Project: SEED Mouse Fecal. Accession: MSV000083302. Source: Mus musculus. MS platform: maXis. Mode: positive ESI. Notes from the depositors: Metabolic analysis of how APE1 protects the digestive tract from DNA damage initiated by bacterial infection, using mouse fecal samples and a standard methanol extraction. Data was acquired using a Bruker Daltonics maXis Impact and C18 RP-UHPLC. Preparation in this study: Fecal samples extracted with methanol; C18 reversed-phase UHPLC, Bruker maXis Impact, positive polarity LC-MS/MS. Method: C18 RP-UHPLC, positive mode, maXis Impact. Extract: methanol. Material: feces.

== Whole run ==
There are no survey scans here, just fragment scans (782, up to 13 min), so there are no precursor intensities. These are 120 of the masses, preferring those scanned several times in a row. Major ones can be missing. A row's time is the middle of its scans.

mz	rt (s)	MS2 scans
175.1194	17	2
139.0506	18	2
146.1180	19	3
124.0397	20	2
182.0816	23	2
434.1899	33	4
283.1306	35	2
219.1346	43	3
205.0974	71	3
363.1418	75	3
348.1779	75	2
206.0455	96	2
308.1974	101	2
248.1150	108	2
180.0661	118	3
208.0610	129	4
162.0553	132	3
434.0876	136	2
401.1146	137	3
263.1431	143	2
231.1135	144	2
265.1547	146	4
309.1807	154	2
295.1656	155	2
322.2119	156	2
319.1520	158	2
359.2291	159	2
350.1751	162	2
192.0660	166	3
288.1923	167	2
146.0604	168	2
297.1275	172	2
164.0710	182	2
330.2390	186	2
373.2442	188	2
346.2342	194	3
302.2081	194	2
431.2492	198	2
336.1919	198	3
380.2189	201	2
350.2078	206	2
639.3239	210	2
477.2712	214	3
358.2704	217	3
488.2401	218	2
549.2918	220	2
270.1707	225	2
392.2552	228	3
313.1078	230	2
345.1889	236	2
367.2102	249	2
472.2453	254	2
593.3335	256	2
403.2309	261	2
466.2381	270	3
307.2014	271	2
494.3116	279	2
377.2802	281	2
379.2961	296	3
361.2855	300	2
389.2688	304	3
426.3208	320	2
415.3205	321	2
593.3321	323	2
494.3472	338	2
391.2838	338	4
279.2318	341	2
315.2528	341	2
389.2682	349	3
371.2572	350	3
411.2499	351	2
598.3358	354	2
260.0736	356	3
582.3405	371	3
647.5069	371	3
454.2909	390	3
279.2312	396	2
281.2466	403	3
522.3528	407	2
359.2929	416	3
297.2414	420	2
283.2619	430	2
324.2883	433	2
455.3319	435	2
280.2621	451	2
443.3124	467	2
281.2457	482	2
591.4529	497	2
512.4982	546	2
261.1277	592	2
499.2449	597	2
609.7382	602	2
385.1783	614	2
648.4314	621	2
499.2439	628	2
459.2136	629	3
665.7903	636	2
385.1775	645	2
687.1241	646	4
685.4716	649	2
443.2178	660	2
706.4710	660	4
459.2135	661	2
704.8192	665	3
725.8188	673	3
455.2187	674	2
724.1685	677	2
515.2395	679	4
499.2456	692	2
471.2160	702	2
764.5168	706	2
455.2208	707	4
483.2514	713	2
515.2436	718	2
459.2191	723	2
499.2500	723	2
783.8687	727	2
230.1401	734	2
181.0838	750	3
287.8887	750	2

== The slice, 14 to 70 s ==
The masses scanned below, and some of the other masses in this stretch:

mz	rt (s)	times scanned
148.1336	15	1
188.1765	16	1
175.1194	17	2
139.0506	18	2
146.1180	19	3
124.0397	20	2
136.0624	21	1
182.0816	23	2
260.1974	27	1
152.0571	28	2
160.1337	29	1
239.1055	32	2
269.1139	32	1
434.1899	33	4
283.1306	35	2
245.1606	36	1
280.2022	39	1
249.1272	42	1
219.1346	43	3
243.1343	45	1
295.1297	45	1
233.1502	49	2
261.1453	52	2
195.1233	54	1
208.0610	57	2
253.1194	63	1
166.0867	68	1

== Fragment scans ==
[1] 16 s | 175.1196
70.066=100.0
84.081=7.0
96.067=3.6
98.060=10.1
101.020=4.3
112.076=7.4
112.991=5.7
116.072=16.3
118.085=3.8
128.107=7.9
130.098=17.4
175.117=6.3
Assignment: Likely Arginine, NC(N)=NCCCC(N)C(=O)O (C6H14N4O2, [M+H]+). Likely class: Carboxylic acids and derivatives.
Annotated peaks: 70.066 C4H8N+ | 84.081 C5H10N+ (loss of CH5N3O2) | 98.060 C5H8NO+ (loss of CH7N3O) | 116.072 C5H10NO2+ from *CCCC(N)C(=O)O | 130.098 C5H12N3O+ (loss of CH3NO) | 175.117 C6H15N4O2+ precursor
Structure candidates for C6H14N4O2 [M+H]+, most likely first: 82% Arginine, NC(N)=NCCCC(N)C(=O)O | 18% something else

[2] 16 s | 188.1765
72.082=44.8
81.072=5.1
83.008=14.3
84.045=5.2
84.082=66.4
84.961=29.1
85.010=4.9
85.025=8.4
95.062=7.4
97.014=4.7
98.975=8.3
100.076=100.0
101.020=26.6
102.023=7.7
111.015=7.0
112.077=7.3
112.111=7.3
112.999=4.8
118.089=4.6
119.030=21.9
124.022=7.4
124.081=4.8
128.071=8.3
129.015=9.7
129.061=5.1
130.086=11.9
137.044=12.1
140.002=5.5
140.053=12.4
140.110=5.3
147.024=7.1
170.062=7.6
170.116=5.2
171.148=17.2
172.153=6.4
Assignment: C9H22N3O+; most likely C9H21N3O as [M+H]+. No structure assigned.
Annotated peaks: 72.082 C4H10N+ | 84.045 C4H6NO+ | 84.082 C5H10N+ | 95.062 C5H7N2+ | 100.076 C5H10NO+ (loss of C4H12N2) | 112.111 C7H14N+ (loss of C2H8N2O) | 171.148 C9H19N2O+ (loss of NH3)
Structure candidates for C9H21N3O [M+H]+, most likely first: 28% N1-Acetylspermidine, CC(=O)NCCCNCCCCN | 4% N8-Acetylspermidine, CC(=O)NCCCCNCCCN | 3% 5-amino-N-(4-aminobutyl)pentanamide, NCCCCNC(=O)CCCCN | 65% something else

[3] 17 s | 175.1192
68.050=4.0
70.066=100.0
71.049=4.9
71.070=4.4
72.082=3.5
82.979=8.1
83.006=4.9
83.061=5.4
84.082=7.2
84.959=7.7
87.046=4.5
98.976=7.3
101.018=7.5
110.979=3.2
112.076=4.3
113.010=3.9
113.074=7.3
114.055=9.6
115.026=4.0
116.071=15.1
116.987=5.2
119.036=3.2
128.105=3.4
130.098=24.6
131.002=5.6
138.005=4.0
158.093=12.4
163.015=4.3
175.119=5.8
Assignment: Likely Arginine, NC(N)=NCCCC(N)C(=O)O (C6H14N4O2, [M+H]+). Likely class: Carboxylic acids and derivatives.
Annotated peaks: 68.050 C4H6N+ | 70.066 C4H8N+ | 71.049 C4H7O+ | 83.061 C4H7N2+ (loss of C2H8N2O2) | 84.082 C5H10N+ (loss of CH5N3O2) | 87.046 C4H7O2+ (loss of C2H8N4) | 114.055 C5H8NO2+ (loss of CH7N3) | 116.071 C5H10NO2+ from *CCCC(N)C(=O)O | 130.098 C5H12N3O+ (loss of CH3NO) | 158.093 C6H12N3O2+ (loss of NH3) | 175.119 C6H15N4O2+ precursor
Structure candidates for C6H14N4O2 [M+H]+, most likely first: 80% Arginine, NC(N)=NCCCC(N)C(=O)O | 20% something else

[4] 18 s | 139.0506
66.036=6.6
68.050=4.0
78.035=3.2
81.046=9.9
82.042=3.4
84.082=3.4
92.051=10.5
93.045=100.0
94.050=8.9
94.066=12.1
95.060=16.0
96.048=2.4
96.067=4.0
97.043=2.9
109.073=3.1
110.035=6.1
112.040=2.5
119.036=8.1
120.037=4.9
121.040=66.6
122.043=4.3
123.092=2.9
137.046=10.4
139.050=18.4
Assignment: C6H7N2O2+; most likely C6H6N2O2 as [M+H]+. No structure assigned.
Annotated peaks: 81.046 C4H5N2+ (loss of C2H2O2) | 93.045 C5H5N2+ (loss of CH2O2) | 95.060 C5H7N2+ (loss of CO2) | 121.040 C6H5N2O+ (loss of H2O)
Structure candidates for C6H6N2O2 [M+H]+, most likely first: 40% Urocanic acid, O=C(O)C=Cc1cnc[nH]1 | 3% 3-imino-4H-pyridine-2-carboxylic acid, N=C1CC=CN=C1C(=O)O | 3% 4H-diazepine-7-carboxylic acid, O=C(O)C1=NN=CCC=C1 | 54% something else

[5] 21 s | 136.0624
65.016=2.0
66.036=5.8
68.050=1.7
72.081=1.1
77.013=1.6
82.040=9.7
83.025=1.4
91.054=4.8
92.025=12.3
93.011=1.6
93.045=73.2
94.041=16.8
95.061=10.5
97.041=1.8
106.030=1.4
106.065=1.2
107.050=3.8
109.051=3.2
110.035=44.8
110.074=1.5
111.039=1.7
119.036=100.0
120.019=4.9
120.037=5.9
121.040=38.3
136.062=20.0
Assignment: Ion formula C5H6N5+; adduct and structure open. Likely class: Imidazopyrimidines. A better scan would help confirm this.
Annotated peaks: 82.040 C3H4N3+ (loss of C2H2N2) | 92.025 C4H2N3+ (loss of CH4N2) | 94.041 C4H4N3+ (loss of CH2N2) | 119.036 C5H3N4+ (loss of NH3) | 136.062 C5H6N5+ precursor

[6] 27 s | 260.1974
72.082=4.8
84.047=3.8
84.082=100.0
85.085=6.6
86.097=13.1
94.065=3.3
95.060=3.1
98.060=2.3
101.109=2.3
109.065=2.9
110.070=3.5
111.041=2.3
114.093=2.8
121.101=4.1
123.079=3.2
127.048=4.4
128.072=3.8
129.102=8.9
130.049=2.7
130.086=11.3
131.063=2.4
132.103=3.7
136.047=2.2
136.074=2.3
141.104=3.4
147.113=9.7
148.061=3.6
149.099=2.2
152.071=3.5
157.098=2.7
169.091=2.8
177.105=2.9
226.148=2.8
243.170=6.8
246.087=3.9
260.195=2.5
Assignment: C12H25N3O3, [M+H]+: Lysyl-Isoleucine or an isomer (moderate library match). CCC(C)C(NC(=O)C(N)CCCCN)C(=O)O Ambiguous: H-Lys-Leu-OH (CC(C)CC(NC(=O)C(N)CCCCN)C(=O)O) fits too. Class: Organic acids and derivatives > Carboxylic acids and derivatives.
Annotated peaks: 72.082 C4H10N+ | 84.082 C5H10N+ | 86.097 C5H12N+ | 101.109 C5H13N2+ | 128.072 C6H10NO2+ | 129.102 C6H13N2O+ | 130.049 C5H8NO3+ | 130.086 C6H12NO2+ | 132.103 C6H14NO2+ | 147.113 C6H15N2O2+ | 243.170 C12H23N2O3+ (loss of NH3) | 260.195 C12H26N3O3+ precursor

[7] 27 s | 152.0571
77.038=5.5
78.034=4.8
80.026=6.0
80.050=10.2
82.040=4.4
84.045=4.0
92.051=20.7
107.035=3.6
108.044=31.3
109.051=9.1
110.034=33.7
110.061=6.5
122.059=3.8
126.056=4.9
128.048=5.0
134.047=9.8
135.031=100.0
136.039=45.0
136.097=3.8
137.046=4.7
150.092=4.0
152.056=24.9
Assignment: Ion formula C5H6N5O+; adduct and structure open. A better scan would help confirm this.
Annotated peaks: 82.040 C3H4N3+ (loss of C2H2N2O) | 109.051 C4H5N4+ (loss of HNCO) | 110.034 C4H4N3O+ (loss of CH2N2) | 134.047 C5H4N5+ (loss of H2O) | 135.031 C5H3N4O+ (loss of NH3) | 152.056 C5H6N5O+ precursor

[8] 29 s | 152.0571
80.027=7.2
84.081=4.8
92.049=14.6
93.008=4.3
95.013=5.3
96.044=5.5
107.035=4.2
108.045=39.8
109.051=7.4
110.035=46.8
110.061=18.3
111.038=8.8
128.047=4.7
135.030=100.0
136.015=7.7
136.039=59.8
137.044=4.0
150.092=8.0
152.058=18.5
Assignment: Ion formula C5H6N5O+; adduct and structure open. A better scan would help confirm this.
Annotated peaks: 93.008 C4HN2O+ (loss of CH5N3) | 107.035 C4H3N4+ (loss of CH3NO) | 110.035 C4H4N3O+ (loss of CH2N2) | 135.030 C5H3N4O+ (loss of NH3) | 152.058 C5H6N5O+ precursor

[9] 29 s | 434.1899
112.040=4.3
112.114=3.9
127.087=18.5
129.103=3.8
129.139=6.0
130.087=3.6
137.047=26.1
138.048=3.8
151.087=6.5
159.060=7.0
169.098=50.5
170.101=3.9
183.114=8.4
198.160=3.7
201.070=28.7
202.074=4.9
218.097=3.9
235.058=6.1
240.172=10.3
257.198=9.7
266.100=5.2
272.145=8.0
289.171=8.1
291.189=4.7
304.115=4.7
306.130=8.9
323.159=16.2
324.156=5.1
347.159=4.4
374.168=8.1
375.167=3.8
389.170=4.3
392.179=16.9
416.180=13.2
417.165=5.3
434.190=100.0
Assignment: C17H32N5O4S2+; most likely C17H31N5O4S2 as [M+H]+. No structure assigned. A better scan would help confirm this.
Annotated peaks: 112.040 C5H6NO2+ | 112.114 C7H14N+ | 127.087 C6H11N2O+ | 129.103 C6H13N2O+ | 129.139 C7H17N2+ | 130.087 C6H12NO2+ | 151.087 C8H11N2O+ | 159.060 C6H11N2OS+ | 169.098 C8H13N2O2+ | 183.114 C9H15N2O2+ | 198.160 C10H20N3O+ | 240.172 C12H22N3O2+ | 257.198 C12H25N4O2+ | 266.100 C9H20N3O2S2+ | 272.145 C12H22N3O2S+ | 289.171 C12H25N4O2S+ | 323.159 C12H27N4O2S2+ | 347.159 C14H27N4O2S2+ (loss of C3H5NO2) | 374.168 C15H28N5O2S2+ (loss of C2H4O2) | 389.170 C16H29N4O3S2+ (loss of CH3NO) | 392.179 C15H30N5O3S2+ (loss of C2H2O) | 416.180 C17H30N5O3S2+ (loss of H2O) | 417.165 C17H29N4O4S2+ (loss of NH3) | 434.190 C17H32N5O4S2+ precursor

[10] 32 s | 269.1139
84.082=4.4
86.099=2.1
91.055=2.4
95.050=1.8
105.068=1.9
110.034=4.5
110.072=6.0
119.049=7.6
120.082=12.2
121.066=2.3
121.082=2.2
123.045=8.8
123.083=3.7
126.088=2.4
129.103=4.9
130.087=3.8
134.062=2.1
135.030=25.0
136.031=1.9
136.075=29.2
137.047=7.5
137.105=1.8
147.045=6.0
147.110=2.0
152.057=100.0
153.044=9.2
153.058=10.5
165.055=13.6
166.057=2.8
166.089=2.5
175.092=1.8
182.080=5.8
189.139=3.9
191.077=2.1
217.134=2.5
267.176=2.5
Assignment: [M+H]+ of C12H16N2O5; a weak lead is Ser-Tyr, NC(CO)C(=O)NC(Cc1ccc(O)cc1)C(=O)O or something close to it.
Annotated peaks: 84.082 C5H10N+ | 119.049 C8H7O+ | 120.082 C8H10N+ | 123.045 C7H7O2+ | 129.103 C6H13N2O+ | 135.030 C4H7O5+ | 136.075 C8H10NO+ | 147.045 C9H7O2+ | 152.057 C4H10NO5+ | 165.055 C9H9O3+ | 182.080 C9H12NO3+ (loss of C3H5NO2)
Structure candidates for C12H16N2O5 [M+H]+, most likely first: 26% Ser-Tyr, NC(CO)C(=O)NC(Cc1ccc(O)cc1)C(=O)O | 74% something else

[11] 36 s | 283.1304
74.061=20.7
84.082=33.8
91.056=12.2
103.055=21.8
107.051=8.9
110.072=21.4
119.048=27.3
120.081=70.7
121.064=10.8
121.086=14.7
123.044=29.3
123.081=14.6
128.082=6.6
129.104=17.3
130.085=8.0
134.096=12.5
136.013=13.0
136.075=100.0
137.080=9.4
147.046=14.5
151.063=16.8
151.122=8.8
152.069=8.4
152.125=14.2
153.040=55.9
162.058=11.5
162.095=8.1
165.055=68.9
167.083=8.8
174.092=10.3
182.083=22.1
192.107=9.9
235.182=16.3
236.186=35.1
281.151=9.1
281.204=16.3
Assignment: [M+H]+ of C13H18N2O5; a weak lead is Thr-Tyr, CC(O)C(N)C(=O)NC(Cc1ccc(O)cc1)C(=O)O or something close to it. Likely class: Carboxylic acids and derivatives.
Annotated peaks: 74.061 C3H8NO+ | 84.082 C5H10N+ | 91.056 C7H7+ | 103.055 C8H7+ | 107.051 C7H7O+ | 119.048 C8H7O+ | 120.081 C8H10N+ | 121.064 C8H9O+ | 123.044 C7H7O2+ | 123.081 C8H11O+ | 129.104 C6H13N2O+ | 130.085 C6H12NO2+ | 134.096 C9H12N+ | 136.075 C8H10NO+ | 147.046 C9H7O2+ | 151.122 C9H15N2+ | 152.069 C8H10NO2+ | 165.055 C9H9O3+ | 167.083 C8H11N2O2+ | 174.092 C11H12NO+ | 182.083 C9H12NO3+
Structure candidates for C13H18N2O5 [M+H]+, most likely first: 41% Thr-Tyr, CC(O)C(N)C(=O)NC(Cc1ccc(O)cc1)C(=O)O | 59% something else

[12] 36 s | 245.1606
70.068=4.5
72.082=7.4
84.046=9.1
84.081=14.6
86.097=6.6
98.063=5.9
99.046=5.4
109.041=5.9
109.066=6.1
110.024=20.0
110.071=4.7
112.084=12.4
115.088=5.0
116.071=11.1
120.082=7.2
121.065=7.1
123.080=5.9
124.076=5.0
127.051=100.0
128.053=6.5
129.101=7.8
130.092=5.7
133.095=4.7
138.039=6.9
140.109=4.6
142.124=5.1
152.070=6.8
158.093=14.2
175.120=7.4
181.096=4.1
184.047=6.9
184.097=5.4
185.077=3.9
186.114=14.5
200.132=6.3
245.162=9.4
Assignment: Small ions: 116.071 C5H10NO2+, 99.046 C5H7O2+, 86.097 C5H12N+, 84.081 C5H10N+, 84.046 C4H6NO+, 72.082 C4H10N+.

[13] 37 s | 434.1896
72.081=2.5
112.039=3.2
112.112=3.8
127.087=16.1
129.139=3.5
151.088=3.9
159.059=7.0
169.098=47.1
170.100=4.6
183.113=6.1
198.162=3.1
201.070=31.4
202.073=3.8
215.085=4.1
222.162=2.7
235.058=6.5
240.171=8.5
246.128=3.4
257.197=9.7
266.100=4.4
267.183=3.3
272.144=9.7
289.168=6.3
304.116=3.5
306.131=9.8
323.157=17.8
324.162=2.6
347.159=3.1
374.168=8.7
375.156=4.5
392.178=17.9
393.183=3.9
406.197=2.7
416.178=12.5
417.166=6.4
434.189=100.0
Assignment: C17H32N5O4S2+; most likely C17H31N5O4S2 as [M+H]+. No structure assigned.
Annotated peaks: 72.081 C4H10N+ | 112.039 C5H6NO2+ | 112.112 C7H14N+ | 127.087 C6H11N2O+ | 129.139 C7H17N2+ | 151.088 C8H11N2O+ | 159.059 C6H11N2OS+ | 169.098 C8H13N2O2+ | 183.113 C9H15N2O2+ | 240.171 C12H22N3O2+ | 246.128 C10H20N3O2S+ | 257.197 C12H25N4O2+ | 266.100 C9H20N3O2S2+ | 272.144 C12H22N3O2S+ | 304.116 C12H22N3O2S2+ | 306.131 C12H24N3O2S2+ | 347.159 C14H27N4O2S2+ (loss of C3H5NO2) | 374.168 C15H28N5O2S2+ (loss of C2H4O2) | 375.156 C15H27N4O3S2+ (loss of C2H5NO) | 392.178 C15H30N5O3S2+ (loss of C2H2O) | 406.197 C16H32N5O3S2+ (loss of CO) | 416.178 C17H30N5O3S2+ (loss of H2O) | 417.166 C17H29N4O4S2+ (loss of NH3) | 434.189 C17H32N5O4S2+ precursor

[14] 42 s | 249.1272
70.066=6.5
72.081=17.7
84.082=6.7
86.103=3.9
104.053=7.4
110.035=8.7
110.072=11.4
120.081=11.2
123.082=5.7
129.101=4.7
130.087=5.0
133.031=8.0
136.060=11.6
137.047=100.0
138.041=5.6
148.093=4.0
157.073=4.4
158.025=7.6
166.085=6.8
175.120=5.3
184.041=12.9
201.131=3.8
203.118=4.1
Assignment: Small ions: 84.082 C5H10N+, 72.081 C4H10N+, 70.066 C4H8N+. Formula candidates: C10H21N2O3S+ 0.18.

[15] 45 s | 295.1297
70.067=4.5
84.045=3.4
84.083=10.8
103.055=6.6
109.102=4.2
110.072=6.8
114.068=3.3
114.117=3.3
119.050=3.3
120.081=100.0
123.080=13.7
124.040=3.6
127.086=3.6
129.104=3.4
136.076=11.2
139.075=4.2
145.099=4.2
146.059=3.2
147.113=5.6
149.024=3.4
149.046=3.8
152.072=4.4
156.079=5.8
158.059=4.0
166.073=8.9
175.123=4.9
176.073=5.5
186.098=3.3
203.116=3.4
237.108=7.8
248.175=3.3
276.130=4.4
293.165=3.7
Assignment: Best ion formula, uncertain: C14H19N2O5+. Likely class: Carboxylic acids and derivatives.
Annotated peaks: 70.067 C4H8N+ | 103.055 C8H7+ | 109.102 C8H13+ | 120.081 C8H10N+ | 123.080 C8H11O+ | 136.076 C8H10NO+ | 139.075 C8H11O2+ | 145.099 C6H13N2O2+ | 147.113 C6H15N2O2+ | 152.072 C8H10NO2+ | 175.123 C11H15N2+

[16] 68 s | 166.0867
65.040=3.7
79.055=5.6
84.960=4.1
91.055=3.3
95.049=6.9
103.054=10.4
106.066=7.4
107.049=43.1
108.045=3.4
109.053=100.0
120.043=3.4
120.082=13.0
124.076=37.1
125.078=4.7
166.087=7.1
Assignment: C9H12NO2+; most likely C9H11NO2 as [M+H]+. No structure assigned.
Annotated peaks: 79.055 C6H7+ (loss of C3H5NO2) | 95.049 C6H7O+ (loss of C3H5NO) | 103.054 C8H7+ (loss of CH5NO2) | 106.066 C7H8N+ (loss of C2H4O2) | 107.049 C7H7O+ (loss of C2H5NO) | 120.082 C8H10N+ (loss of CH2O2) | 124.076 C7H10NO+ (loss of C2H2O) | 166.087 C9H12NO2+ precursor
Structure candidates for C9H11NO2 [M+H]+, most likely first: 21% N-(4-hydroxy-2-methylphenyl)acetamide, CC(=O)Nc1ccc(O)cc1C | 79% something else

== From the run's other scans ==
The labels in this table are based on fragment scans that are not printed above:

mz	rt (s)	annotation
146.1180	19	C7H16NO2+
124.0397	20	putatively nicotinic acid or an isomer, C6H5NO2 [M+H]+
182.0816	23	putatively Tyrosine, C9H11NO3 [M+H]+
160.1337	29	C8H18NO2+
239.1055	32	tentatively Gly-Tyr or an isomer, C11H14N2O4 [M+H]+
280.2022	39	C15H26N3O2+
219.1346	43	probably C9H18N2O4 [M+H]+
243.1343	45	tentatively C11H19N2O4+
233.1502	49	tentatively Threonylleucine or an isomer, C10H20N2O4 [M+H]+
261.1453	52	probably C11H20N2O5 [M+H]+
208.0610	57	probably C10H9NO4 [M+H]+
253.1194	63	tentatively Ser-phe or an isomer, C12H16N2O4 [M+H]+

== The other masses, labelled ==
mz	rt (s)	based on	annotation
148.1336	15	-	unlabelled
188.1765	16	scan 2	probably C9H21N3O [M+H]+
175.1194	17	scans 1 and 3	likely Arginine, C6H14N4O2 [M+H]+
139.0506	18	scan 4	probably C6H6N2O2 [M+H]+
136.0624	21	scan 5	probably C5H6N5+
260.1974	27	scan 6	tentatively Lysyl-Isoleucine or an isomer, C12H25N3O3 [M+H]+
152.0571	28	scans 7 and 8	probably C5H6N5O+
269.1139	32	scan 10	tentatively Ser-Tyr or an isomer, C12H16N2O5 [M+H]+
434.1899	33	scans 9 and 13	probably C17H31N5O4S2 [M+H]+
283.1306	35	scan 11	tentatively Thr-Tyr or an isomer, C13H18N2O5 [M+H]+
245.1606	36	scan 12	unlabelled
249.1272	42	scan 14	unlabelled
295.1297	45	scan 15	tentatively C14H19N2O5+
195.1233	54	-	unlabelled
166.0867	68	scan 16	probably C9H11NO2 [M+H]+